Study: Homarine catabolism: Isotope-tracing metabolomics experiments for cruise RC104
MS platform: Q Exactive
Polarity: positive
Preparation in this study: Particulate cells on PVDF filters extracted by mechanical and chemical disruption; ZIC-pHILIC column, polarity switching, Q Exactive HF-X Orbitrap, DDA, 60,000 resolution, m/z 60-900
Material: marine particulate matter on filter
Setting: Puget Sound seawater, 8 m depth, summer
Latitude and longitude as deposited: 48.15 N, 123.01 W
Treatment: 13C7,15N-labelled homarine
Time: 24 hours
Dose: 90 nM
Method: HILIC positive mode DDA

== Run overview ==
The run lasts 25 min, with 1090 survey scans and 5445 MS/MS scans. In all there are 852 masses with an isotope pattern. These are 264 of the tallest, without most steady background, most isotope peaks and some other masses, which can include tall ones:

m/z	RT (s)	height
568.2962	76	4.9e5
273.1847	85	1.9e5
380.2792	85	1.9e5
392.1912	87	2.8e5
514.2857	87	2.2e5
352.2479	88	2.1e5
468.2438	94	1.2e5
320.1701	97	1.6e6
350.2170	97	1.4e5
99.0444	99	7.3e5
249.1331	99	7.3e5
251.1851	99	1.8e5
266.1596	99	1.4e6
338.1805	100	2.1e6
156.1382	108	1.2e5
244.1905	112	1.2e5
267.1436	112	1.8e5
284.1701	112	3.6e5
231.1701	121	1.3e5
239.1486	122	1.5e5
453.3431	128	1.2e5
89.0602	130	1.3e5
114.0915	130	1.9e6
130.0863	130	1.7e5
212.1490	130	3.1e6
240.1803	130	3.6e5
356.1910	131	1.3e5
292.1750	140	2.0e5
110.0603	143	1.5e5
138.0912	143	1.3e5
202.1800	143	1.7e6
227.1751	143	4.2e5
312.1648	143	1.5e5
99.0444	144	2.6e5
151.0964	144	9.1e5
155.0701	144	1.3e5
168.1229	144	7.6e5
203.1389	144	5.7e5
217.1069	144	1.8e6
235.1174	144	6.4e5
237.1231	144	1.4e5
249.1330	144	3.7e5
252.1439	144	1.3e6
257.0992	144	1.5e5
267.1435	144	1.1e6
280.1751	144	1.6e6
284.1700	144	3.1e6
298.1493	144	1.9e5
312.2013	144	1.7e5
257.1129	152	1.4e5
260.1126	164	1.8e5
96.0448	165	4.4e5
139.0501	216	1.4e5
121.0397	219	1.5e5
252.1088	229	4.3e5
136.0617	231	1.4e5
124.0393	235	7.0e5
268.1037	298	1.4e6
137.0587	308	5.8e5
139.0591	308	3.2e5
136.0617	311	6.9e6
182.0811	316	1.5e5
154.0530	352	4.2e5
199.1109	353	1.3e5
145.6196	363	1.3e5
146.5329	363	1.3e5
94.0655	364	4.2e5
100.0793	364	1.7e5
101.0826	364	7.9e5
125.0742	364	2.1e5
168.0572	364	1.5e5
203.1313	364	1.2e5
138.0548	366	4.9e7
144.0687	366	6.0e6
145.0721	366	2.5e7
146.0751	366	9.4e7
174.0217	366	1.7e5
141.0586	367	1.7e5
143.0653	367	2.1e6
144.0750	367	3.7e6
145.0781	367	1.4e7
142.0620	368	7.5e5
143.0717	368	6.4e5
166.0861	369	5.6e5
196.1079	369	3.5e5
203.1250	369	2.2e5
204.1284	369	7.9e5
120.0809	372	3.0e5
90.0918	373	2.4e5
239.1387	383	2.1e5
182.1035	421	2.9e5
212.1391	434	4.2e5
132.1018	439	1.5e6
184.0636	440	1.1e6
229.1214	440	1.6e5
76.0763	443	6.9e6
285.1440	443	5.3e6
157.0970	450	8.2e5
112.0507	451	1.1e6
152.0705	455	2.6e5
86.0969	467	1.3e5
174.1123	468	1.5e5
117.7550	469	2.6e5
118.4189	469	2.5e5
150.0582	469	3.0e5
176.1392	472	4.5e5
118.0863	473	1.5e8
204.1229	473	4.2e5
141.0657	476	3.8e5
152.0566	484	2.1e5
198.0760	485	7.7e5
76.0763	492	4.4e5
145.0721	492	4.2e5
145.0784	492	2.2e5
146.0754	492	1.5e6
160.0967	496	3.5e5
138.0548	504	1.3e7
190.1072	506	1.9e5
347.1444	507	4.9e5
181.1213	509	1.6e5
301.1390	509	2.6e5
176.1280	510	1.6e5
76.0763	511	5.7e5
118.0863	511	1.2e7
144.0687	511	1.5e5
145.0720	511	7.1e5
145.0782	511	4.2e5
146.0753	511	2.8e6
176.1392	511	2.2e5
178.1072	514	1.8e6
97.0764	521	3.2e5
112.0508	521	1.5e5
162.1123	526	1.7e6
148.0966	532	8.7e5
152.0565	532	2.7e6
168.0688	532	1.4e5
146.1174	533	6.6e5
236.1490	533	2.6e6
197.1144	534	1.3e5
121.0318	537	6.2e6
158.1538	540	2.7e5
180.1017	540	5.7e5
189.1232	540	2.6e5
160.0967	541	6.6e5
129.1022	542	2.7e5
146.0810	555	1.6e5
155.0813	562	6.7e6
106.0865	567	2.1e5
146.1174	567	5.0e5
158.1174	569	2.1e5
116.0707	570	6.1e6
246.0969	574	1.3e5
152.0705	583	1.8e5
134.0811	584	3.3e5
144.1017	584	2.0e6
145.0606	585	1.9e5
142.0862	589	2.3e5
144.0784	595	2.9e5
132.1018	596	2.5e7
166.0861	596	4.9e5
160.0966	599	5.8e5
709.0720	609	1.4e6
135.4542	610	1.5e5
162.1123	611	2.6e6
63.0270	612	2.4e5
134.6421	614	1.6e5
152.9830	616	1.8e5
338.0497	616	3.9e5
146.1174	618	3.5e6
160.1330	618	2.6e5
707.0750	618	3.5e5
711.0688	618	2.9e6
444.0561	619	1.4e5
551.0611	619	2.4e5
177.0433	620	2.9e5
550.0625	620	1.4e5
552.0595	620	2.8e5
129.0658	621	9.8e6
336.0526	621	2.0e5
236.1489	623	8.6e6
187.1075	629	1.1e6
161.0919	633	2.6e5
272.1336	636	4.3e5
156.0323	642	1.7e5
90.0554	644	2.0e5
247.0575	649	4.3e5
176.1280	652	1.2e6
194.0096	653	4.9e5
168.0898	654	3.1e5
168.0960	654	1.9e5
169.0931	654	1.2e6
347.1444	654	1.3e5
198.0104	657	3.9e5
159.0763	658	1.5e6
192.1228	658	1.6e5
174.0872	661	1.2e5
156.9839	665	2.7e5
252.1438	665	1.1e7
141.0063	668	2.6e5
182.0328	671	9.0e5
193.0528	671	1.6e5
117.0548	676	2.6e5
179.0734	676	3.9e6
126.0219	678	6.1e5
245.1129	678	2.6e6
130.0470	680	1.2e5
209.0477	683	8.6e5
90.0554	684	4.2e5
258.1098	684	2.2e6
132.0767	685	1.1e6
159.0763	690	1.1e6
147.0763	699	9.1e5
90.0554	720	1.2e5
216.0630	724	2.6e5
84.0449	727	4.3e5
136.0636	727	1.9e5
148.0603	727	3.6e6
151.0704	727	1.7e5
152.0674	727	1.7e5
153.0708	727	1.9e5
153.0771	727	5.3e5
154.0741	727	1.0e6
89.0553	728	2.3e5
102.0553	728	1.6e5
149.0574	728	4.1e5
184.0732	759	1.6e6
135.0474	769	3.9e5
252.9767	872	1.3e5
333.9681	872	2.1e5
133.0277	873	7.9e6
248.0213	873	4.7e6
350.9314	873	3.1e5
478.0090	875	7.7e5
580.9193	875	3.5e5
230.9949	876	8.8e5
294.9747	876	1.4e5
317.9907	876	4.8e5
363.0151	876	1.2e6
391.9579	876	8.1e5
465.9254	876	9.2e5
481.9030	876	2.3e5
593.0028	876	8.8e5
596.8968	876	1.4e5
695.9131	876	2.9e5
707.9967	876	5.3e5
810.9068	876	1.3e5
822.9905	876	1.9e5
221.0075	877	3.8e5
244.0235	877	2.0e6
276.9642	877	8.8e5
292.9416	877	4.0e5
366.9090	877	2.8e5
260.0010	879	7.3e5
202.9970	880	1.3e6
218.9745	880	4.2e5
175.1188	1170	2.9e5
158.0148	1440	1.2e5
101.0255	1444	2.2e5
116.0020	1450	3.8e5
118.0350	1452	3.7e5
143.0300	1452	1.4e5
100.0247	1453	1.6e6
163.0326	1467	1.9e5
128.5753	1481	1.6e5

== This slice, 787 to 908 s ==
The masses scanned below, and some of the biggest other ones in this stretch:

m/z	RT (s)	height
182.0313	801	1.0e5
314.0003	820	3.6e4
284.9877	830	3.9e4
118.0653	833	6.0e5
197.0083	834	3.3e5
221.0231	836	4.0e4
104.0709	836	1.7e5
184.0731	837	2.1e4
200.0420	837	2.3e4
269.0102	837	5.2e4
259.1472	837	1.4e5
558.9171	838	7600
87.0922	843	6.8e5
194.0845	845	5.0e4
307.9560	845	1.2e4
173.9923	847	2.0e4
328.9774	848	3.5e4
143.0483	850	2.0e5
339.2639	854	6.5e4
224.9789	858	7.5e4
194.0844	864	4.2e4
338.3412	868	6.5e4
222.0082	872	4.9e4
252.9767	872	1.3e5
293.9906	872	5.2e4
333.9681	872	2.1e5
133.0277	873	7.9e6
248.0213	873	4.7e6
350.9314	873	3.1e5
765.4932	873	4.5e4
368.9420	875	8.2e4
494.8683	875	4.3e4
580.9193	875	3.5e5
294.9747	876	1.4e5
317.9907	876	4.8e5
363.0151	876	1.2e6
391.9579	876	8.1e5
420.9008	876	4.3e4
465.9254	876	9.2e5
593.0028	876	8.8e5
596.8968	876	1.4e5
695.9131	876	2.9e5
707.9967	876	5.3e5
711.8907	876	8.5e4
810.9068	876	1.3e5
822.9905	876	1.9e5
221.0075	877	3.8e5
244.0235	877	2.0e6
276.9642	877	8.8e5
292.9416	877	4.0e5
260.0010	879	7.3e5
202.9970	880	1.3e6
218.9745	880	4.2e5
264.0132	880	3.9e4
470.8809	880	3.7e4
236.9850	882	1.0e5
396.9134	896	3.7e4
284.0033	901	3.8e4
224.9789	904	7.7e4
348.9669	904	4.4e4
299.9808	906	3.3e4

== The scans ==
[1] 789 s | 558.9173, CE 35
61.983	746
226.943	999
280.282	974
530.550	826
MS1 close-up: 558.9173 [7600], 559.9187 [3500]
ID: Reads as inorganic or metal-containing ion. Estimated probability 0.65.

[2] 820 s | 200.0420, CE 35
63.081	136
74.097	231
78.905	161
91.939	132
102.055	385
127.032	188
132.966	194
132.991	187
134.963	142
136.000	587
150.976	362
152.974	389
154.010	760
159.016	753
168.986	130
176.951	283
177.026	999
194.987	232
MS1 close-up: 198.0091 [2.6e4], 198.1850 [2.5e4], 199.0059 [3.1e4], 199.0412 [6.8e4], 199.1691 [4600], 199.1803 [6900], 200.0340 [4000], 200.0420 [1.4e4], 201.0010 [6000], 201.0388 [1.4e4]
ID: No confident formula. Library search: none.

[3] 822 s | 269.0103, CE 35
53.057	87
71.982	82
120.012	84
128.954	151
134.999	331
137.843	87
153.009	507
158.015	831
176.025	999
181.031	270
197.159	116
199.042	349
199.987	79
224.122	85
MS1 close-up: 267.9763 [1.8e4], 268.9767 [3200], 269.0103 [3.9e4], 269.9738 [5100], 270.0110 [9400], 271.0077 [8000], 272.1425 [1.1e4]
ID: Reads as metal adduct ion. Estimated probability 0.51.

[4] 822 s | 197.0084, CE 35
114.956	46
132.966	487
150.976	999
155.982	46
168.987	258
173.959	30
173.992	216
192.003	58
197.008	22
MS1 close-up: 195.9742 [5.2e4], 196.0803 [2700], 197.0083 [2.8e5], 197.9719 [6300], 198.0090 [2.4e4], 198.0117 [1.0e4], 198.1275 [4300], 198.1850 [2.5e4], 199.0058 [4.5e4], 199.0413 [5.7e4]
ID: Reads as inorganic or metal-containing ion. Estimated probability 0.80.

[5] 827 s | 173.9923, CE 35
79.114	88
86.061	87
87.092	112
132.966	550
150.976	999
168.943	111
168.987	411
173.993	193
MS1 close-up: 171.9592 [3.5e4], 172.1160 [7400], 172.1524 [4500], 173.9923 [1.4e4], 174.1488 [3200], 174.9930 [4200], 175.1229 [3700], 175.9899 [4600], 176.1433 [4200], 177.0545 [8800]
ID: Reads as inorganic or metal-containing ion. Estimated probability 0.80.

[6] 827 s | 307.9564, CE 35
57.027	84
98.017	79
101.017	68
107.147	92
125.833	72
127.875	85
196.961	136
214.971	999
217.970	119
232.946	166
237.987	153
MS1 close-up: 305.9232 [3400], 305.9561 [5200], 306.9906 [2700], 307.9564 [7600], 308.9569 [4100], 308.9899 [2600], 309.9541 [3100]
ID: Reads as inorganic or metal-containing ion. Estimated probability 0.80.

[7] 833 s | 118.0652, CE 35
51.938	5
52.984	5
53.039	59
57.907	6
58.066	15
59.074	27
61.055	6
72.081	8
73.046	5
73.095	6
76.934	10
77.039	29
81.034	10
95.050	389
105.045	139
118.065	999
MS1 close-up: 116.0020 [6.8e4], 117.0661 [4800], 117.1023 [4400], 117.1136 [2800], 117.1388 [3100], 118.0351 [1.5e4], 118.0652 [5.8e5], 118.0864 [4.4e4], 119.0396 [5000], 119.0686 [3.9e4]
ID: Tentative composition C8H8N+.

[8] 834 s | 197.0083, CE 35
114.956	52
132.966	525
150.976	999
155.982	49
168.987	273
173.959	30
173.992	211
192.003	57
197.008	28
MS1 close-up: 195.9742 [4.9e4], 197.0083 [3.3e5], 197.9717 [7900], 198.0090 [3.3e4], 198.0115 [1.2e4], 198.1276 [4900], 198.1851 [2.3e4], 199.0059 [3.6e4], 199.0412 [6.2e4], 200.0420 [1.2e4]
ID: Reads as inorganic or metal-containing ion. Estimated probability 0.80.

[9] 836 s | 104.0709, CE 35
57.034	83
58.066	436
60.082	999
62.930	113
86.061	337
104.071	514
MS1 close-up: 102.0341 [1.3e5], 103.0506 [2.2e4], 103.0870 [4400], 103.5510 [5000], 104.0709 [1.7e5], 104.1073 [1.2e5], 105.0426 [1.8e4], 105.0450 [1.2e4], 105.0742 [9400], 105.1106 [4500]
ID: Likely 3-aminoisobutanoic acid, CC(CN)C(=O)O (C4H9NO2, [M+H]+). Estimated probability 0.72. Class: Carboxylic acids and derivatives.
Structure candidates for C4H9NO2 [M+H]+, most likely first:
- 3-aminoisobutanoic acid, CC(CN)C(=O)O: 72%
- not listed: 28%
Annotated peaks:
- 57.034 = C3H5O+ (CH5NO lost)
- 58.066 = C3H8N+ (CH2O2 lost)
- 60.082 = C3H10N+ (CO2 lost)
- 86.061 = C4H8NO+ (H2O lost)
- 104.071 = precursor

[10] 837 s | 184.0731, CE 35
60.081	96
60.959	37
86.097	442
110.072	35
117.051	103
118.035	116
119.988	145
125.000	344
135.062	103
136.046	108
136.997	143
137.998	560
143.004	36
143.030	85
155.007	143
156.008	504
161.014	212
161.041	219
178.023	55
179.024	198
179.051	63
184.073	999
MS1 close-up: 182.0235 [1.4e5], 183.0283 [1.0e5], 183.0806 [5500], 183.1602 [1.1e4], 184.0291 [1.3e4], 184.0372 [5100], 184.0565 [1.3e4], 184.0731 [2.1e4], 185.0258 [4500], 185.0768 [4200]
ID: Neutral losses: C3H9N to 125.000, H3PO4 to 86.097. Low-mass fragments fit 110.072 C5H8N3+, 86.097 C5H12N+. No confident formula. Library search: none. The spectrum may be mixed.

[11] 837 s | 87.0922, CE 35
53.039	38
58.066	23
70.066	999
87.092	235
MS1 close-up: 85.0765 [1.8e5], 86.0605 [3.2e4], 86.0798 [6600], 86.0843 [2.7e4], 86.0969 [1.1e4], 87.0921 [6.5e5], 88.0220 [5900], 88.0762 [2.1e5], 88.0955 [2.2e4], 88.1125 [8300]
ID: C4H11N2+; most likely C4H10N2 as [M+H]+. No structure assigned. Estimated probability 0.85.
Structure candidates for C4H10N2 [M+H]+, most likely first:
- 2-methylprop-1-ene-1,1-diamine, CC(C)=C(N)N: 11%
- 1-imino-2-methylpropan-2-amine, CC(C)(N)C=N: 4%
- but-3-ene-1,1-diamine, C=CCC(N)N: 4%
- 2-(methylideneamino)propan-2-amine, C=NC(C)(C)N: 4%
- pyrrolidin-3-amine, NC1CCNC1: 3%
- not listed: 74%
Annotated peaks:
- 70.066 = C4H8N+ (NH3 lost)
- 87.092 = precursor

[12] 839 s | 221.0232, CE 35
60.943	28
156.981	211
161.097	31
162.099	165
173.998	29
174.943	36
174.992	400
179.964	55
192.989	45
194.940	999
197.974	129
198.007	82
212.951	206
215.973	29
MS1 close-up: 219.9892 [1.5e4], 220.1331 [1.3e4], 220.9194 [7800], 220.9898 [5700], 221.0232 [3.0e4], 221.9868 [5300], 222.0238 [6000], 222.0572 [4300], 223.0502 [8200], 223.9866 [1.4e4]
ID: Reads as inorganic or metal-containing ion. Estimated probability 0.80.

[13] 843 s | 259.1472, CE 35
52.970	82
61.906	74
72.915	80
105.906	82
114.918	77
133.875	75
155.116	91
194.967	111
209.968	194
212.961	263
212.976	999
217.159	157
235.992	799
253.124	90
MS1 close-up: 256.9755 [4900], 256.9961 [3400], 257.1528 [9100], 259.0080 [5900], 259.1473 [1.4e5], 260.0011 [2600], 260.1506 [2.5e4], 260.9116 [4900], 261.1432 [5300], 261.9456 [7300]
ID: Reads as inorganic or metal-containing ion. This scan alone may not settle the call. Estimated probability 0.78.

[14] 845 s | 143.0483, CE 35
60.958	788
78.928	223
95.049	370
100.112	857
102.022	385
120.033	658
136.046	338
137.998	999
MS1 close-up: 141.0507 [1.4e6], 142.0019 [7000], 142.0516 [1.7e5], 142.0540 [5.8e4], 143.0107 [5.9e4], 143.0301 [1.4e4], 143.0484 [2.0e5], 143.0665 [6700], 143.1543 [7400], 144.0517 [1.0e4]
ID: Low-mass fragments fit 95.049 C6H7O+. No confident formula. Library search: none.

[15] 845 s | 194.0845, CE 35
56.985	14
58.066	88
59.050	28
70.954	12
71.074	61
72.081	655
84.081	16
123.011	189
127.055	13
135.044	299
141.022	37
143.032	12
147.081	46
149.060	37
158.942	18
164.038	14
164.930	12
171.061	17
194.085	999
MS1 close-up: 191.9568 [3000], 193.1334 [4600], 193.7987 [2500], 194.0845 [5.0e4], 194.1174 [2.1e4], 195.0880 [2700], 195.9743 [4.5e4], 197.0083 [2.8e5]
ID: Tentative composition C7H16NO3S+. Estimated probability 0.77.
Annotated peaks:
- 58.066 = C3H8N+
- 59.050 = C3H7O+
- 72.081 = C4H10N+
- 123.011 = C3H7O3S+ (C4H9N lost)
- 194.085 = precursor

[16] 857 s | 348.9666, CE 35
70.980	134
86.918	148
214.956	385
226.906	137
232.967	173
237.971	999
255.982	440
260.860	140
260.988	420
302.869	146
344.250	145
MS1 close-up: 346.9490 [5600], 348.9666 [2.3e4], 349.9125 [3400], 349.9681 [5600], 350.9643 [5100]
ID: Reads as inorganic or metal-containing ion. Estimated probability 0.80.

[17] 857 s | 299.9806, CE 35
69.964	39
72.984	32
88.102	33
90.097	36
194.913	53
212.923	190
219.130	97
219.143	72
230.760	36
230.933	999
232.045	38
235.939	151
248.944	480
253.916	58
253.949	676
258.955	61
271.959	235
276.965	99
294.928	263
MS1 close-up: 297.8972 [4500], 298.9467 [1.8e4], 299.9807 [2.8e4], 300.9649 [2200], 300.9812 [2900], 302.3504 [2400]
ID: Reads as inorganic or metal-containing ion. Estimated probability 0.80.

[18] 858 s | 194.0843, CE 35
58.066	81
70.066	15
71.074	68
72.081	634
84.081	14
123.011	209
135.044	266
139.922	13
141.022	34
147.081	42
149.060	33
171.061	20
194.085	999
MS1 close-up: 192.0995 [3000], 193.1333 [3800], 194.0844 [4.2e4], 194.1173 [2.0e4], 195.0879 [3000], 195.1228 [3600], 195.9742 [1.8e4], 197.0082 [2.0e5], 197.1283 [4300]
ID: Tentative composition C7H16NO3S+. Estimated probability 0.77.
Annotated peaks:
- 58.066 = C3H8N+
- 72.081 = C4H10N+
- 123.011 = C3H7O3S+ (C4H9N lost)
- 194.085 = precursor

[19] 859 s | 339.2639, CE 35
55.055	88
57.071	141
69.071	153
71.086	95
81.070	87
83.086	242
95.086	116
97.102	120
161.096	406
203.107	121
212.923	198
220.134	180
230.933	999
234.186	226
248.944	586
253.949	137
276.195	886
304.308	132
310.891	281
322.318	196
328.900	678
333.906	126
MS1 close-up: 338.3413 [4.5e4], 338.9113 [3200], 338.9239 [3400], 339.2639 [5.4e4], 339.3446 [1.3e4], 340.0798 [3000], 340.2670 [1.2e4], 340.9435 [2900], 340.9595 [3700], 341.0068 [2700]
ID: Low-mass fragments fit 161.096 C11H13O+, 97.102 C7H13+, 95.086 C7H11+, 83.086 C6H11+, 81.070 C6H9+, 71.086 C5H11+. No confident formula. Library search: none.

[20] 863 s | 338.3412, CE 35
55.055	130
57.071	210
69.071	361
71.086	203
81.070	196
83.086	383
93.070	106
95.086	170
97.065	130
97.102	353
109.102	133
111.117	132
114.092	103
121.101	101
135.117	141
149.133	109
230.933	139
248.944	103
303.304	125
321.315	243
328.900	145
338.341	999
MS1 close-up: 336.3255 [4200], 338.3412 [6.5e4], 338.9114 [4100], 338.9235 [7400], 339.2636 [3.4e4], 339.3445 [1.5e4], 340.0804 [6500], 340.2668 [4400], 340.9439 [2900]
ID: Probably FA 22:1 amide, C22H43NO, as [M+H]+. Estimated probability 0.85.
Annotated peaks:
- 55.055 = C4H7+
- 57.071 = C4H9+
- 69.071 = C5H9+
- 71.086 = C5H11+
- 81.070 = C6H9+
- 83.086 = C6H11+
- 93.070 = C7H9+
- 95.086 = C7H11+
- 97.065 = C6H9O+
- 97.102 = C7H13+
- 109.102 = C8H13+
- 111.117 = C8H15+
- 114.092 = C6H12NO+
- 121.101 = C9H13+
- 135.117 = C10H15+
- 149.133 = C11H17+
- 338.341 = precursor

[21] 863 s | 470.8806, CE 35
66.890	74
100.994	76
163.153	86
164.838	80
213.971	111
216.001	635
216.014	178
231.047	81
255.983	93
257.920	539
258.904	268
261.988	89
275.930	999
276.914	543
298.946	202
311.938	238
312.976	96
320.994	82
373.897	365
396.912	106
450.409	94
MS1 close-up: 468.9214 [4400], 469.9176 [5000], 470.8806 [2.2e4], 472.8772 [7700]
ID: Reads as inorganic or metal-containing ion. Estimated probability 0.80.

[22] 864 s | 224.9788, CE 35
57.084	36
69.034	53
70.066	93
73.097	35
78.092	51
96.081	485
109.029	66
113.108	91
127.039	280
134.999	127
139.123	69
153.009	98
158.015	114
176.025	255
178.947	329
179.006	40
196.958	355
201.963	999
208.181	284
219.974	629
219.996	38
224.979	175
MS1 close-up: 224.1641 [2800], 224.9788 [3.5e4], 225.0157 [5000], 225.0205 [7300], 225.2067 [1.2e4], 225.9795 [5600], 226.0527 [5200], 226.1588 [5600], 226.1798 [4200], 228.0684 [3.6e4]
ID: Low-mass fragments fit 69.034 C4H5O+. No confident formula. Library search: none.

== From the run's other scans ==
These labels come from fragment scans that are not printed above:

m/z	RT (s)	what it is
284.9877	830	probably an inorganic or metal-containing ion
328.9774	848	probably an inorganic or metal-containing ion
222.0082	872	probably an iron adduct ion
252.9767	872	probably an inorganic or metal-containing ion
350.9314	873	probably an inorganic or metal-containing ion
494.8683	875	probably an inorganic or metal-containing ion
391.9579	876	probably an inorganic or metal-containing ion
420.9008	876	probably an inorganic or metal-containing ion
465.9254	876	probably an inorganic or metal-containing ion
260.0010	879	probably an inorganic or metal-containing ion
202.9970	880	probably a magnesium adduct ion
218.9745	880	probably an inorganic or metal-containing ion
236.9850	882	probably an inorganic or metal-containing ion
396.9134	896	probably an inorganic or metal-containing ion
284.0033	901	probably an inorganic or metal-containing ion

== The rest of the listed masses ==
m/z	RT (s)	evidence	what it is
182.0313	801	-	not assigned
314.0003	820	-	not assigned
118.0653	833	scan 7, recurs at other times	tentatively C8H8N+ (perhaps background, or a peak's tail)
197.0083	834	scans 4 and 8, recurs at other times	probably an inorganic or metal-containing ion (perhaps background, or a peak's tail)
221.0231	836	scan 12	probably an inorganic or metal-containing ion
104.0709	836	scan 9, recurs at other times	likely 3-aminoisobutanoic acid, C4H9NO2 [M+H]+ (perhaps background, or a peak's tail)
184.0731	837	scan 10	not assigned
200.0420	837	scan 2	not assigned
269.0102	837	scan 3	probably a metal adduct ion
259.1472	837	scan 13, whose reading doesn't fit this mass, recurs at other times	not assigned (perhaps background, or a peak's tail)
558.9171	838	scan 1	probably an inorganic or metal-containing ion
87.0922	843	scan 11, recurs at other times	probably C4H10N2 [M+H]+ (perhaps background, or a peak's tail)
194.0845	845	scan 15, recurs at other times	tentatively C7H16NO3S+ (perhaps background, or a peak's tail)
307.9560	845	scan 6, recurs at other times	probably an inorganic or metal-containing ion (perhaps background, or a peak's tail)
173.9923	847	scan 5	probably an inorganic or metal-containing ion
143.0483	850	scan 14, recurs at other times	not assigned (perhaps background, or a peak's tail)
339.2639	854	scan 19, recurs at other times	not assigned (perhaps background, or a peak's tail)
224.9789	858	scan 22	not assigned
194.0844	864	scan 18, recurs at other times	tentatively C7H16NO3S+ (perhaps background, or a peak's tail)
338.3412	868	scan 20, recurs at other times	likely FA 22:1 amide, C22H43NO [M+H]+, usually a lab contaminant (perhaps background, or a peak's tail)
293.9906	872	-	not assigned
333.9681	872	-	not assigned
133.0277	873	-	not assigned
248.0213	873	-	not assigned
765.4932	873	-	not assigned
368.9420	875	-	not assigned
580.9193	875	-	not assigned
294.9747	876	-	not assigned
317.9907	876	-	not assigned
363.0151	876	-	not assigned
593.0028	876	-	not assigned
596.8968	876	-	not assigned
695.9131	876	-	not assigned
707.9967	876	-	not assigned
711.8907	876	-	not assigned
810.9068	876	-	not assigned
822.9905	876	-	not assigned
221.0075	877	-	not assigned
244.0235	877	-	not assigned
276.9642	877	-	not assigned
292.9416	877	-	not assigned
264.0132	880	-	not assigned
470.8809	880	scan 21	probably an inorganic or metal-containing ion
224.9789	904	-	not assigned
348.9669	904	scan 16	probably an inorganic or metal-containing ion
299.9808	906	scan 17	probably an inorganic or metal-containing ion